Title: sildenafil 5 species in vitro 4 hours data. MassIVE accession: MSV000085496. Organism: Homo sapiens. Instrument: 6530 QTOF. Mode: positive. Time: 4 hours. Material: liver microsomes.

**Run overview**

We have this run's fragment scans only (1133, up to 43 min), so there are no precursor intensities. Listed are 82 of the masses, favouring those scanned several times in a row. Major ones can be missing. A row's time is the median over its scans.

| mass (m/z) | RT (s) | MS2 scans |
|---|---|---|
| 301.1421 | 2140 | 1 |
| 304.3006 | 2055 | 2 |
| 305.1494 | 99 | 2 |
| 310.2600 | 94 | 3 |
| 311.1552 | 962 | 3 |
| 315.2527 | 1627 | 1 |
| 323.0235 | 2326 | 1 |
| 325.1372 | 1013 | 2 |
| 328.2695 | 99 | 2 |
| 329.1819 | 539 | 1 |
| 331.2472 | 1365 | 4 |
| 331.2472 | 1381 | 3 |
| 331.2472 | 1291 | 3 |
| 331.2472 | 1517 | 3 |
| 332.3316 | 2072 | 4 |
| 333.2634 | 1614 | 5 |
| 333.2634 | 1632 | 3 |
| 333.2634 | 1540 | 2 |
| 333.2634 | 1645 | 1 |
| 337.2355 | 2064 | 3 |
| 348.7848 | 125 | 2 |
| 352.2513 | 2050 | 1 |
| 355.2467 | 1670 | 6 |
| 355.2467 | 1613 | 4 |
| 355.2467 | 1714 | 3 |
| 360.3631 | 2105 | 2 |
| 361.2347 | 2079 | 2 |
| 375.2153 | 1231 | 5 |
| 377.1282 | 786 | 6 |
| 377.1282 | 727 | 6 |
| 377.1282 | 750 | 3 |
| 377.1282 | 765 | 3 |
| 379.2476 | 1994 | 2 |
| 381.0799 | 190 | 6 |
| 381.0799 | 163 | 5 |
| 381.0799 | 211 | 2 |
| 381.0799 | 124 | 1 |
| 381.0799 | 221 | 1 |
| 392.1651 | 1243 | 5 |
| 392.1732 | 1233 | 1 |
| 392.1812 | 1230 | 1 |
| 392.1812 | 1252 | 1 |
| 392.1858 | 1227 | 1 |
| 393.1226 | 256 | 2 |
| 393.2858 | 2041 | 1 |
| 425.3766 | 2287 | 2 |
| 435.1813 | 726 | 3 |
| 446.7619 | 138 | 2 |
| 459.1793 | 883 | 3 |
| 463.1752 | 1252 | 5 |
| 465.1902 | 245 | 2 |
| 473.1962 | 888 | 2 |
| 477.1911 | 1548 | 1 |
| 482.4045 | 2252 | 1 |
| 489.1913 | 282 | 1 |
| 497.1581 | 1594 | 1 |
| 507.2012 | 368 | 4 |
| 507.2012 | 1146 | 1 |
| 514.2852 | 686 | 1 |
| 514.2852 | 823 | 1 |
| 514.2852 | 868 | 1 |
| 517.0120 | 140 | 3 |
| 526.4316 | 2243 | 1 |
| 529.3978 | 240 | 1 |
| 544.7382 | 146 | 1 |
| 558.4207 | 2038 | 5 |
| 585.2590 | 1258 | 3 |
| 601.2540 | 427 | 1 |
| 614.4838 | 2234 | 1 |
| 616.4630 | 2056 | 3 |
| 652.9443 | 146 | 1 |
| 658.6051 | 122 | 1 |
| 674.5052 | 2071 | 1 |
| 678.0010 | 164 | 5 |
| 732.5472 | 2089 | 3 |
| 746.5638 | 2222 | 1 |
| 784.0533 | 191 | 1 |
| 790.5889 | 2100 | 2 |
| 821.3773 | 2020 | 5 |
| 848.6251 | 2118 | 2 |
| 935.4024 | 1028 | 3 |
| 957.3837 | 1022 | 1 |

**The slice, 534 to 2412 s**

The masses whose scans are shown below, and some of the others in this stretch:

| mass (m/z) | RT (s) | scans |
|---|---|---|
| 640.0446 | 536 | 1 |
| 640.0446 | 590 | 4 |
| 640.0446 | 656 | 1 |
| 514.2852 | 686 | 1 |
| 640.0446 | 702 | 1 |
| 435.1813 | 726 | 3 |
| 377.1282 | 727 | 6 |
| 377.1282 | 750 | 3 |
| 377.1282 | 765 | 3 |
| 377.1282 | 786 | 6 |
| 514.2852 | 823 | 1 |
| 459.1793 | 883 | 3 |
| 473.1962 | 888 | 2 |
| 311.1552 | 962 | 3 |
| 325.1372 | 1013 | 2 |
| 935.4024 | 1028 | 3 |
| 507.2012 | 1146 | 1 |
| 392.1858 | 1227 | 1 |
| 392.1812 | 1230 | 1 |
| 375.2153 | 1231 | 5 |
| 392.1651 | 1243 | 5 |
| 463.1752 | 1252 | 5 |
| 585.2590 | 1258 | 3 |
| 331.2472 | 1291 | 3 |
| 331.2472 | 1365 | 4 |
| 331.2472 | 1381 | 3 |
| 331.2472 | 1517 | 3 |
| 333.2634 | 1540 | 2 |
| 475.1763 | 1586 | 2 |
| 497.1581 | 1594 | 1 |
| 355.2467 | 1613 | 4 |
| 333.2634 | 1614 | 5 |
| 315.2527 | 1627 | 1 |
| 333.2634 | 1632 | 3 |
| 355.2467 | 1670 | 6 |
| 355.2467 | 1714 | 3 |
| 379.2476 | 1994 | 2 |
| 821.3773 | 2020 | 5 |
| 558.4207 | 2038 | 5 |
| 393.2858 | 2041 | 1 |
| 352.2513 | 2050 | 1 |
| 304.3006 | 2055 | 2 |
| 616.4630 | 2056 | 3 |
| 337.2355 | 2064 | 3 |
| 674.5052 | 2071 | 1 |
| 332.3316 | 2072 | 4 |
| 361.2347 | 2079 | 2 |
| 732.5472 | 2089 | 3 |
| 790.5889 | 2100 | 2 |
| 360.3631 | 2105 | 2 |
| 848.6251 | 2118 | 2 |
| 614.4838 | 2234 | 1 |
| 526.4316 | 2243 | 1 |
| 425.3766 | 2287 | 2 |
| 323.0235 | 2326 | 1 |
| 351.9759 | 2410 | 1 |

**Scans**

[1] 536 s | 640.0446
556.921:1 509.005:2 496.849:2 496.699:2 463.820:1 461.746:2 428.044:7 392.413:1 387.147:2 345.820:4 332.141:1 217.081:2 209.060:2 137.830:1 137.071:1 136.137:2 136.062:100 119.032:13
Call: Tentatively Nc1ncnc2c1ncn2C1OC(COP(=O)(O)OP(=O)(O)OCC(O)C(O)C(O)C=O)C(O)C1OP(=O)(O)O or a related isomer (C15H24N5O17P3, [M+H]+). (p = 0.52). Likely class: Purine nucleotides.
Structure candidates for C15H24N5O17P3 [M+H]+, most likely first: Nc1ncnc2c1ncn2C1OC(COP(=O)(O)OP(=O)(O)OCC(O)C(O)C(O)C=O)C(O)C1OP(=O)(O)O: 0.06 | Nc1ncnc2c1ncn2C1OC(COP(=O)(O)OP(=O)(O)OCC2OC(O)C(O)C2O)C(O)C1OP(=O)(O)O: 0.05 | ADP-ribose 2'-phosphate, Nc1ncnc2c1ncn2C1OC(COP(=O)(O)OP(=O)(O)OC2OC(CO)C(O)C2O)C(O)C1OP(=O)(O)O: 0.03 | not listed: 0.86

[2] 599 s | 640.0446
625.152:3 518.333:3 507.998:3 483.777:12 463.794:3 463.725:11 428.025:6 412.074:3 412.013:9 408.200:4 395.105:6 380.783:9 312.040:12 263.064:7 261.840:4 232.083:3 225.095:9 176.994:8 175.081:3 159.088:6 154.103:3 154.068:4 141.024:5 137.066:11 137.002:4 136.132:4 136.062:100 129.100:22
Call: C15H25N5O17P3+; most likely C15H24N5O17P3 as [M+H]+. No structure assigned. (p = 0.75). Likely class: Purine nucleotides.
Fragment ions: 136.062 C5H6N5+ | 159.088 C5H11N4O2+ | 263.064 C7H11N4O7+ | 312.040 C9H16NO7P2+
Structure candidates for C15H24N5O17P3 [M+H]+, most likely first: Nc1ncnc2c1ncn2C1OC(COP(=O)(O)OP(=O)(O)OCC(O)C(O)C(O)C=O)C(O)C1OP(=O)(O)O: 0.16 | ADP-ribose 1''-phosphate, Nc1ncnc2c1ncn2C1OC(COP(=O)(O)OP(=O)(O)OCC2OC(OP(=O)(O)O)C(O)C2O)C(O)C1O: 0.08 | Nc1ncnc2c1ncn2C1OC(COP(=O)(OCC(O)C(O)C(O)C=O)OP(=O)(O)O)C(O)C1OP(=O)(O)O: 0.04 | Nc1ncnc2c1ncn2C1OC(COP(=O)(OCC(O)C(O)C(C=O)OP(=O)(O)O)OP(=O)(O)O)C(O)C1O: 0.04 | ADP-ribose 2'-phosphate, Nc1ncnc2c1ncn2C1OC(COP(=O)(O)OP(=O)(O)OC2OC(CO)C(O)C2O)C(O)C1OP(=O)(O)O: 0.03 | not listed: 0.65

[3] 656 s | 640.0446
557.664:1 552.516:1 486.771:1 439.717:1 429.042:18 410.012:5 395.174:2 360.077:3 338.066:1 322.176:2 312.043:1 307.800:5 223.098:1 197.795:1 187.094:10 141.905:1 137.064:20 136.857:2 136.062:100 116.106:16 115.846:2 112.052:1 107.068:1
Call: Tentative composition C15H25N5O17P3+. (p = 0.65).
Fragment ions: 136.062 C5H6N5+ | 429.042 C7H19N4O13P2+
Structure candidates for C15H24N5O17P3 [M+H]+, most likely first: ADP-ribose 1''-phosphate, Nc1ncnc2c1ncn2C1OC(COP(=O)(O)OP(=O)(O)OCC2OC(OP(=O)(O)O)C(O)C2O)C(O)C1O: 0.07 | ADP-ribose 2'-phosphate, Nc1ncnc2c1ncn2C1OC(COP(=O)(O)OP(=O)(O)OC2OC(CO)C(O)C2O)C(O)C1OP(=O)(O)O: 0.04 | Nc1ncnc2c1ncn2C1OC(COP(=O)(O)OP(=O)(O)OCC2OC(O)C(O)C2O)C(O)C1OP(=O)(O)O: 0.03 | not listed: 0.86

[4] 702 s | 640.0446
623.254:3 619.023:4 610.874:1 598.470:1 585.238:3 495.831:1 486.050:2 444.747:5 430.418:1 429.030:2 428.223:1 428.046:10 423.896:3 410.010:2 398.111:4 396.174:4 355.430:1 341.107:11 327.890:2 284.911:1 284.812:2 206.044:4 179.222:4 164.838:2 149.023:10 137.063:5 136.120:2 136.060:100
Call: Tentative composition C15H25N5O17P3+. (p = 0.57).
Fragment ions: 136.060 C4H10NO4+ | 341.107 C14H21N3O3P2+•
Structure candidates for C15H24N5O17P3 [M+H]+, most likely first: ADP-ribose 1''-phosphate, Nc1ncnc2c1ncn2C1OC(COP(=O)(O)OP(=O)(O)OCC2OC(OP(=O)(O)O)C(O)C2O)C(O)C1O: 0.08 | ADP-ribose 2'-phosphate, Nc1ncnc2c1ncn2C1OC(COP(=O)(O)OP(=O)(O)OC2OC(CO)C(O)C2O)C(O)C1OP(=O)(O)O: 0.04 | Nc1ncnc2c1ncn2C1OC(COP(=O)(O)OP(=O)(O)OCC2OC(O)C(O)C2O)C(O)C1OP(=O)(O)O: 0.03 | not listed: 0.85

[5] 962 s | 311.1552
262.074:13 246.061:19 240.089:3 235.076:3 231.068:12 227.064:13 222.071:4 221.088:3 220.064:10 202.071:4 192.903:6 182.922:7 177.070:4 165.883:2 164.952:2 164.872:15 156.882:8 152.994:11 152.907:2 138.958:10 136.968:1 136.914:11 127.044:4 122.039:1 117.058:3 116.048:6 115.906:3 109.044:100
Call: Tentative composition C19H20FN2O+.

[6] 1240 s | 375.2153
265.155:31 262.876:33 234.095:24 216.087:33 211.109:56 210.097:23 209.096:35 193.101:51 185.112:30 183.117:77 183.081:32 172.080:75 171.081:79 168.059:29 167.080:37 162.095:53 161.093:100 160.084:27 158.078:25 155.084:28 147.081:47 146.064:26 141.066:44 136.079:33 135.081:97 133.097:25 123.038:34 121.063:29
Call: Tentative composition C22H31O5+. Some main peaks are unassigned, so the spectrum may be mixed.

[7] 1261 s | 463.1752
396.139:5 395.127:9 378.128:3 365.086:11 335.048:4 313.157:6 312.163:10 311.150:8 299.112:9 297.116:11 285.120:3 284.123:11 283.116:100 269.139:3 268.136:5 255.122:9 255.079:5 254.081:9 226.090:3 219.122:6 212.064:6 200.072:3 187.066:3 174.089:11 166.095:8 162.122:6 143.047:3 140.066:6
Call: Tentative composition C20H27N6O5S+. This scan alone may not settle the call. (p = 0.71).
Fragment ions: 284.123 C16H18N3S+ (C4H9N3O5 lost) | 297.116 C15H21O4S+ (C5H6N6O lost) | 312.163 C14H24N4O2S+•
Structure candidates for C20H26N6O5S [M+H]+, most likely first: CCCc1nc(C)c2c(=O)[nH]c(-c3cc(S(=O)(=O)NCCNC=O)ccc3OCC)nn12 (in silico): 0.12 | not listed: 0.88

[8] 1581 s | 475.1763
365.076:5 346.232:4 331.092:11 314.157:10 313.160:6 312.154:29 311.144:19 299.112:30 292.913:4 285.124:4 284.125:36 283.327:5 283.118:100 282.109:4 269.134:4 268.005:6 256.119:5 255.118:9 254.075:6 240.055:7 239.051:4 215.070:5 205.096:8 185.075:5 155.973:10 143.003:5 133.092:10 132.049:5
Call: C21H27N6O5S+; most likely C21H26N6O5S as [M+H]+. No structure assigned. (p = 0.74).
Fragment ions: 185.075 C8H13N2OS+ | 240.055 C8H10N5O2S+ | 254.075 C14H12N3S+ | 256.119 C12H18NO5+ | 269.134 C13H21N2O2S+ | 282.109 C12H16N3O5+ (C9H11N3S lost) | 283.118 C7H19N6O4S+ (C14H8O lost) | 284.125 C12H18N3O5+ (C9H9N3S lost) | 311.144 C15H23N2O3S+ (C6H4N4O2 lost) | 312.154 C18H22N3S+ (C3H5N3O5 lost) | 331.092 C14H13N5O5+•
Structure candidates for C21H26N6O5S [M+H]+, most likely first: CCCc1nc(C)c2c(=O)[nH]c(-c3cc(S(=O)(=O)N4CCNC(=O)C4)ccc3OCC)nn12: 0.43 | not listed: 0.57

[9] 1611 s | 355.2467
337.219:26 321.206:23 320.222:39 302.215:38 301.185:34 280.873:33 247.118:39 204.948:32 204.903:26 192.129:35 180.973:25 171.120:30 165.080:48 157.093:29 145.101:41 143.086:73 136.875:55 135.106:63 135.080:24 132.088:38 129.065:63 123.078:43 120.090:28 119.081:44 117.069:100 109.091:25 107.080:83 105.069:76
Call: Tentative composition C20H35O5+. This scan alone may not settle the call. Some main peaks are unassigned, so the spectrum may be mixed.

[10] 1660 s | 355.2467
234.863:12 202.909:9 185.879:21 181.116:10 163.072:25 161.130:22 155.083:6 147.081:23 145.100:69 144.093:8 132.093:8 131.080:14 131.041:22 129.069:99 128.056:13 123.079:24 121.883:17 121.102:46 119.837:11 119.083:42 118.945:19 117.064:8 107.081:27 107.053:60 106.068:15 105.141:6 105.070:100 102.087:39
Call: Tentative composition C20H35O5+. This scan alone may not settle the call.

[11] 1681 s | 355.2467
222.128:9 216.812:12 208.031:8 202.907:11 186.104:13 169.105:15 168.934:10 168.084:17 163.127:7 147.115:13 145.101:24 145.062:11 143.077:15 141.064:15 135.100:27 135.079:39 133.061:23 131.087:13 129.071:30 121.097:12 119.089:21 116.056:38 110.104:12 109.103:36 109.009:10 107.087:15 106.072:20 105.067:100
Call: The ion is C20H35O5+. This scan alone may not settle the call. Some main peaks are unassigned, so the spectrum may be mixed.

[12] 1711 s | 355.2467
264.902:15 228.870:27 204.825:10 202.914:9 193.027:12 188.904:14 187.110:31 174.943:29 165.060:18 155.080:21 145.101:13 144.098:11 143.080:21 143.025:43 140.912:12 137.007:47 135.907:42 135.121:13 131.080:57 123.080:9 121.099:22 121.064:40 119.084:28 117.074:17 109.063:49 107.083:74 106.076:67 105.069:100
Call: Tentative composition C20H35O5+. Some main peaks are unassigned, so the spectrum may be mixed.

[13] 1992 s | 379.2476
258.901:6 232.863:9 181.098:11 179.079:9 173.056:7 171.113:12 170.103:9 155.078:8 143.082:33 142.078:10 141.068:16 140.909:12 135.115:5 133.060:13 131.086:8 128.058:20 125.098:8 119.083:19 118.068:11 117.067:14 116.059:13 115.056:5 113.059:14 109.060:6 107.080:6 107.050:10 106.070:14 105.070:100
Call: Tentative composition C22H35O5+. Some main peaks are unassigned, so the spectrum may be mixed.

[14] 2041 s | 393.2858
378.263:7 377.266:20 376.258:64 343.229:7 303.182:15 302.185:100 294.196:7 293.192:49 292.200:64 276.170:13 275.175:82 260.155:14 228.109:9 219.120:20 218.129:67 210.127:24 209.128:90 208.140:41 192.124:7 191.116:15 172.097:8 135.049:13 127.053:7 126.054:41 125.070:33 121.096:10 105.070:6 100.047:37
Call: Tentative composition C21H37N4O3+.

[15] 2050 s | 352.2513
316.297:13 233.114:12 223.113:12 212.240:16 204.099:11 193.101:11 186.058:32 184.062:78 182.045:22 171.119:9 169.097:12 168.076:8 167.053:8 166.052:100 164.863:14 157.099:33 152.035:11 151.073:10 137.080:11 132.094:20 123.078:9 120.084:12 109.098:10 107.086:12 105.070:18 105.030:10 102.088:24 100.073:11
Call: Tentative composition C17H38NO4S+.

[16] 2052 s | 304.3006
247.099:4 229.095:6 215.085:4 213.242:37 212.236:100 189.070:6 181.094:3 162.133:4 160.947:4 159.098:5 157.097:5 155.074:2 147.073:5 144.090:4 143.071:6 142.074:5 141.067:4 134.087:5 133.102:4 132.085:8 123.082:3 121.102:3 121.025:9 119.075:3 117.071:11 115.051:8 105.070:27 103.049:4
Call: Tentative composition C21H38N+.

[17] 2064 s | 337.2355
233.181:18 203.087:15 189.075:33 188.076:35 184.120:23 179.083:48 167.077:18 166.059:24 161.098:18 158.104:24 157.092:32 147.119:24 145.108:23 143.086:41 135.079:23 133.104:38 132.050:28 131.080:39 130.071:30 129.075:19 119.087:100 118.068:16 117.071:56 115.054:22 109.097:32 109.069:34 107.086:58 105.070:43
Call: Tentative composition C20H33O4+. Some main peaks are unassigned, so the spectrum may be mixed.

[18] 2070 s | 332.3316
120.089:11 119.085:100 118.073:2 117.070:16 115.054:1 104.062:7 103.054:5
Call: Tentatively dodecyl-[(4-ethylphenyl)methyl]-dimethylazanium, CCCCCCCCCCCC[N+](C)(C)Cc1ccc(CC)cc1 or a related isomer (C23H42N, [M]+). (p = 0.58).
Fragment ions: 103.054 C8H7+ | 117.070 C9H9+ | 119.085 C9H11+

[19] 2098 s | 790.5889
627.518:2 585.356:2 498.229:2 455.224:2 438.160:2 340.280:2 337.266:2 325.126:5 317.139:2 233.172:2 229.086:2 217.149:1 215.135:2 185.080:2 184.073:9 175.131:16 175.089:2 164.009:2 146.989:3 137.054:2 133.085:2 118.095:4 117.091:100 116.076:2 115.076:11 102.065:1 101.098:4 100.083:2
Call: Likely CC(O)COC(C)COC(C)COC(C)COC(C)COC(C)COC(C)COC(C)COC(C)COC(C)COC(C)COC(C)COC(C)CO (C39H80O14, [M+NH4]+). (p = 0.71). Likely class: Organooxygen compounds.
Fragment ions: 115.076 C6H11O2+ | 117.091 C6H13O2+
Structure candidates for C39H80O14 [M+NH4]+, most likely first: CC(O)COC(C)COC(C)COC(C)COC(C)COC(C)COC(C)COC(C)COC(C)COC(C)COC(C)COC(C)COC(C)CO: 0.71 | not listed: 0.29

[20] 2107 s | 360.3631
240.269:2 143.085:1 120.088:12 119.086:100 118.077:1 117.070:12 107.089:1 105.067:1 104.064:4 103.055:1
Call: C25H46N+; most likely C25H46N as [M]+. No structure assigned. This scan alone may not settle the call. (p = 0.72).
Fragment ions: 117.070 C9H9+ | 119.086 C9H11+
Structure candidates for C25H46N [M]+, most likely first: (4-ethylphenyl)methyl-dimethyl-tetradecylazanium, CCCCCCCCCCCCCC[N+](C)(C)Cc1ccc(CC)cc1: 0.43 | not listed: 0.57

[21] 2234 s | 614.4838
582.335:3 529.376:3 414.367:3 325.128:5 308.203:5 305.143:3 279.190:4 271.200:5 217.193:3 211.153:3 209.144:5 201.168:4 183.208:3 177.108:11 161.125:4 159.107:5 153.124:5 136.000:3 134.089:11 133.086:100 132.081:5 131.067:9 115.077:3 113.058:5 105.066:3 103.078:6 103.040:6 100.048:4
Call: Tentative composition C31H68NO10+. (p = 0.64).
Fragment ions: 103.040 C4H7O3+ | 133.086 C6H13O3+
Structure candidates for C31H64O10 [M+NH4]+, most likely first: CCCCCCCCCCCCCOCCOCCOCCOCCOCCOCCOCCOCCOCCO: 0.20 | CC(C)CCCCCCCCCCOCCOCCOCCOCCOCCOCCOCCOCCOCCO: 0.04 | not listed: 0.76

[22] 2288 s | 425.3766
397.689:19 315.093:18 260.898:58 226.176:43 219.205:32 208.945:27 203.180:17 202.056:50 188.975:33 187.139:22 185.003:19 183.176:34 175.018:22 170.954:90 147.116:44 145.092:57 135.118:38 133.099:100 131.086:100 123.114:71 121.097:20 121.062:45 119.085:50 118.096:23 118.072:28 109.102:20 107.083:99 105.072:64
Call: The ion is C30H49O+. This scan alone may not settle the call. Some main peaks are unassigned, so the spectrum may be mixed.

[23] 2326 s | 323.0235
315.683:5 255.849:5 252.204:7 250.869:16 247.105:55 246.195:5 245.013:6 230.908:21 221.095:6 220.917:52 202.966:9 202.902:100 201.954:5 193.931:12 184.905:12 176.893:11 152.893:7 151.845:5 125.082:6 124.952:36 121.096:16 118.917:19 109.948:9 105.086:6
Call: Reads as inorganic or metal-containing ion. (p = 0.65)

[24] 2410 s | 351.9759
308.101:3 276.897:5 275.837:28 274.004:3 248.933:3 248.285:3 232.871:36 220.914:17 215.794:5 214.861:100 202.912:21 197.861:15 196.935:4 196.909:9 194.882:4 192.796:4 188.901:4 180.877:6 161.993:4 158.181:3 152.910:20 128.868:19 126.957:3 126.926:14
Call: Reads as inorganic or metal-containing ion. (p = 0.65)

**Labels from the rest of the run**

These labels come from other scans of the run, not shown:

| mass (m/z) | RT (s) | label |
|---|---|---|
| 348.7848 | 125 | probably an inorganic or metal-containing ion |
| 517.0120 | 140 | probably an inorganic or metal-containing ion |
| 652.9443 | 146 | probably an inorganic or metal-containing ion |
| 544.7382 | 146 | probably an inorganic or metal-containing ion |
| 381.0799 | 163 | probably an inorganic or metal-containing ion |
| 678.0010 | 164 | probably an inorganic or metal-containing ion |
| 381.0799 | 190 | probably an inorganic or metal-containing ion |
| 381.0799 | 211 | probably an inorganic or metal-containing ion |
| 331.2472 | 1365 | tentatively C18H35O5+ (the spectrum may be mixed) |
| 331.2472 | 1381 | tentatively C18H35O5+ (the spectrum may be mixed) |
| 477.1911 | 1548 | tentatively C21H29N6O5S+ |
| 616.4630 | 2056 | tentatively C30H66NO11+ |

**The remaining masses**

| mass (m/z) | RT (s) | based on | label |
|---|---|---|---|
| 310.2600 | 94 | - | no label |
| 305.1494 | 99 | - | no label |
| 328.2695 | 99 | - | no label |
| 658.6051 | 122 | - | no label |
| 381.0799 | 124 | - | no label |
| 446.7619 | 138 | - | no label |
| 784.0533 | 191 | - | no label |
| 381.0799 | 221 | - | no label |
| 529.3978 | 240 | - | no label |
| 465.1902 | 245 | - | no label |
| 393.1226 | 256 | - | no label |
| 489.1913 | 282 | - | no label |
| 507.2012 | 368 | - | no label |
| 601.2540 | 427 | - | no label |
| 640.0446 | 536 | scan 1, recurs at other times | tentatively Nc1ncnc2c1ncn2C1OC(COP(=O)(O)OP(=O)(O)OCC(O)C(O)C(O)C=O)C(O)C1OP(=O)(O)O or an isomer, C15H24N5O17P3 [M+H]+ (perhaps background, or a peak's tail) |
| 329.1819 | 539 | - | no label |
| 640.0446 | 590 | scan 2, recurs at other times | probably C15H24N5O17P3 [M+H]+ (perhaps background, or a peak's tail) |
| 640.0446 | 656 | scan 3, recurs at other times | tentatively C15H25N5O17P3+ (perhaps background, or a peak's tail) |
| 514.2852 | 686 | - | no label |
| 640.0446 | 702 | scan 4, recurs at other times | tentatively C15H25N5O17P3+ (perhaps background, or a peak's tail) |
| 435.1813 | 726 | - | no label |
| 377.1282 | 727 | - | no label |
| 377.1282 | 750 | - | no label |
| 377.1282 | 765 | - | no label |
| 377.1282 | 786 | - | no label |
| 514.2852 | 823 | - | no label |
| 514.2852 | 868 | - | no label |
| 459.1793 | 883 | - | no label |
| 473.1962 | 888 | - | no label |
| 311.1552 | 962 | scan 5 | tentatively C19H20FN2O+ |
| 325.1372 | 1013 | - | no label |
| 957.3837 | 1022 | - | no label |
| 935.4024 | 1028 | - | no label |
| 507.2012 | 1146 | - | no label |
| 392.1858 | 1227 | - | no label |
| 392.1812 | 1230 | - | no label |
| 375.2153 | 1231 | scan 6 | tentatively C22H31O5+ (the spectrum may be mixed) |
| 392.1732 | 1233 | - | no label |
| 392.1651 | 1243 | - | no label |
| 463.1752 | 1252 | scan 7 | tentatively C20H27N6O5S+ |
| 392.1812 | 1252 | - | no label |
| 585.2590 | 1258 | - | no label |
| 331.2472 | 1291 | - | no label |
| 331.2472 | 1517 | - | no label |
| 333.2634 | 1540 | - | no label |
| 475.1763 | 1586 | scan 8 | probably C21H26N6O5S [M+H]+ |
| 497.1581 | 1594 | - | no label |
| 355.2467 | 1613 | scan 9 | tentatively C20H35O5+ (the spectrum may be mixed) |
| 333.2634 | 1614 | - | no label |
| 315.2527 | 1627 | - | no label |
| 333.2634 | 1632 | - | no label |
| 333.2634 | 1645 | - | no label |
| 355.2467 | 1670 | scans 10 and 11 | tentatively C20H35O5+ |
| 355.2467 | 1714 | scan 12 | tentatively C20H35O5+ (the spectrum may be mixed) |
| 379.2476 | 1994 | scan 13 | tentatively C22H35O5+ (the spectrum may be mixed) |
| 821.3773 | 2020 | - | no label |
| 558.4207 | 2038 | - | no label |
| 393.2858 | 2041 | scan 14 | tentatively C21H37N4O3+ |
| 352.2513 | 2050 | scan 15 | tentatively C17H38NO4S+ |
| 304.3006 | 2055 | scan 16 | tentatively C21H38N+ |
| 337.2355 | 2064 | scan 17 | tentatively C20H33O4+ (the spectrum may be mixed) |
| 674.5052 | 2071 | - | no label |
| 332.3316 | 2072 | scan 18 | tentatively dodecyl-[(4-ethylphenyl)methyl]-dimethylazanium or an isomer, C23H42N [M]+, usually a lab contaminant |
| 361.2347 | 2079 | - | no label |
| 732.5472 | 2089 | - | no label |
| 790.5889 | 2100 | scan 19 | likely CC(O)COC(C)COC(C)COC(C)COC(C)COC(C)COC(C)COC(C)COC(C)COC(C)COC(C)COC(C)COC(C)CO, C39H80O14 [M+NH4]+, usually a lab contaminant |
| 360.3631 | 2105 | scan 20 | probably C25H46N [M]+ |
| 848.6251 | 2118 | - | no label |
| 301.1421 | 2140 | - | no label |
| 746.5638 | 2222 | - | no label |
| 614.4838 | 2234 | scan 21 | tentatively C31H68NO10+ |
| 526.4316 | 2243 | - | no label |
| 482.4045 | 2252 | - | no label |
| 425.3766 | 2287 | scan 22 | probably C30H49O+ (the spectrum may be mixed) |
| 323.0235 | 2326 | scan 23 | probably an inorganic or metal-containing ion |
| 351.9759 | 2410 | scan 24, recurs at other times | probably an inorganic or metal-containing ion (perhaps background, or a peak's tail) |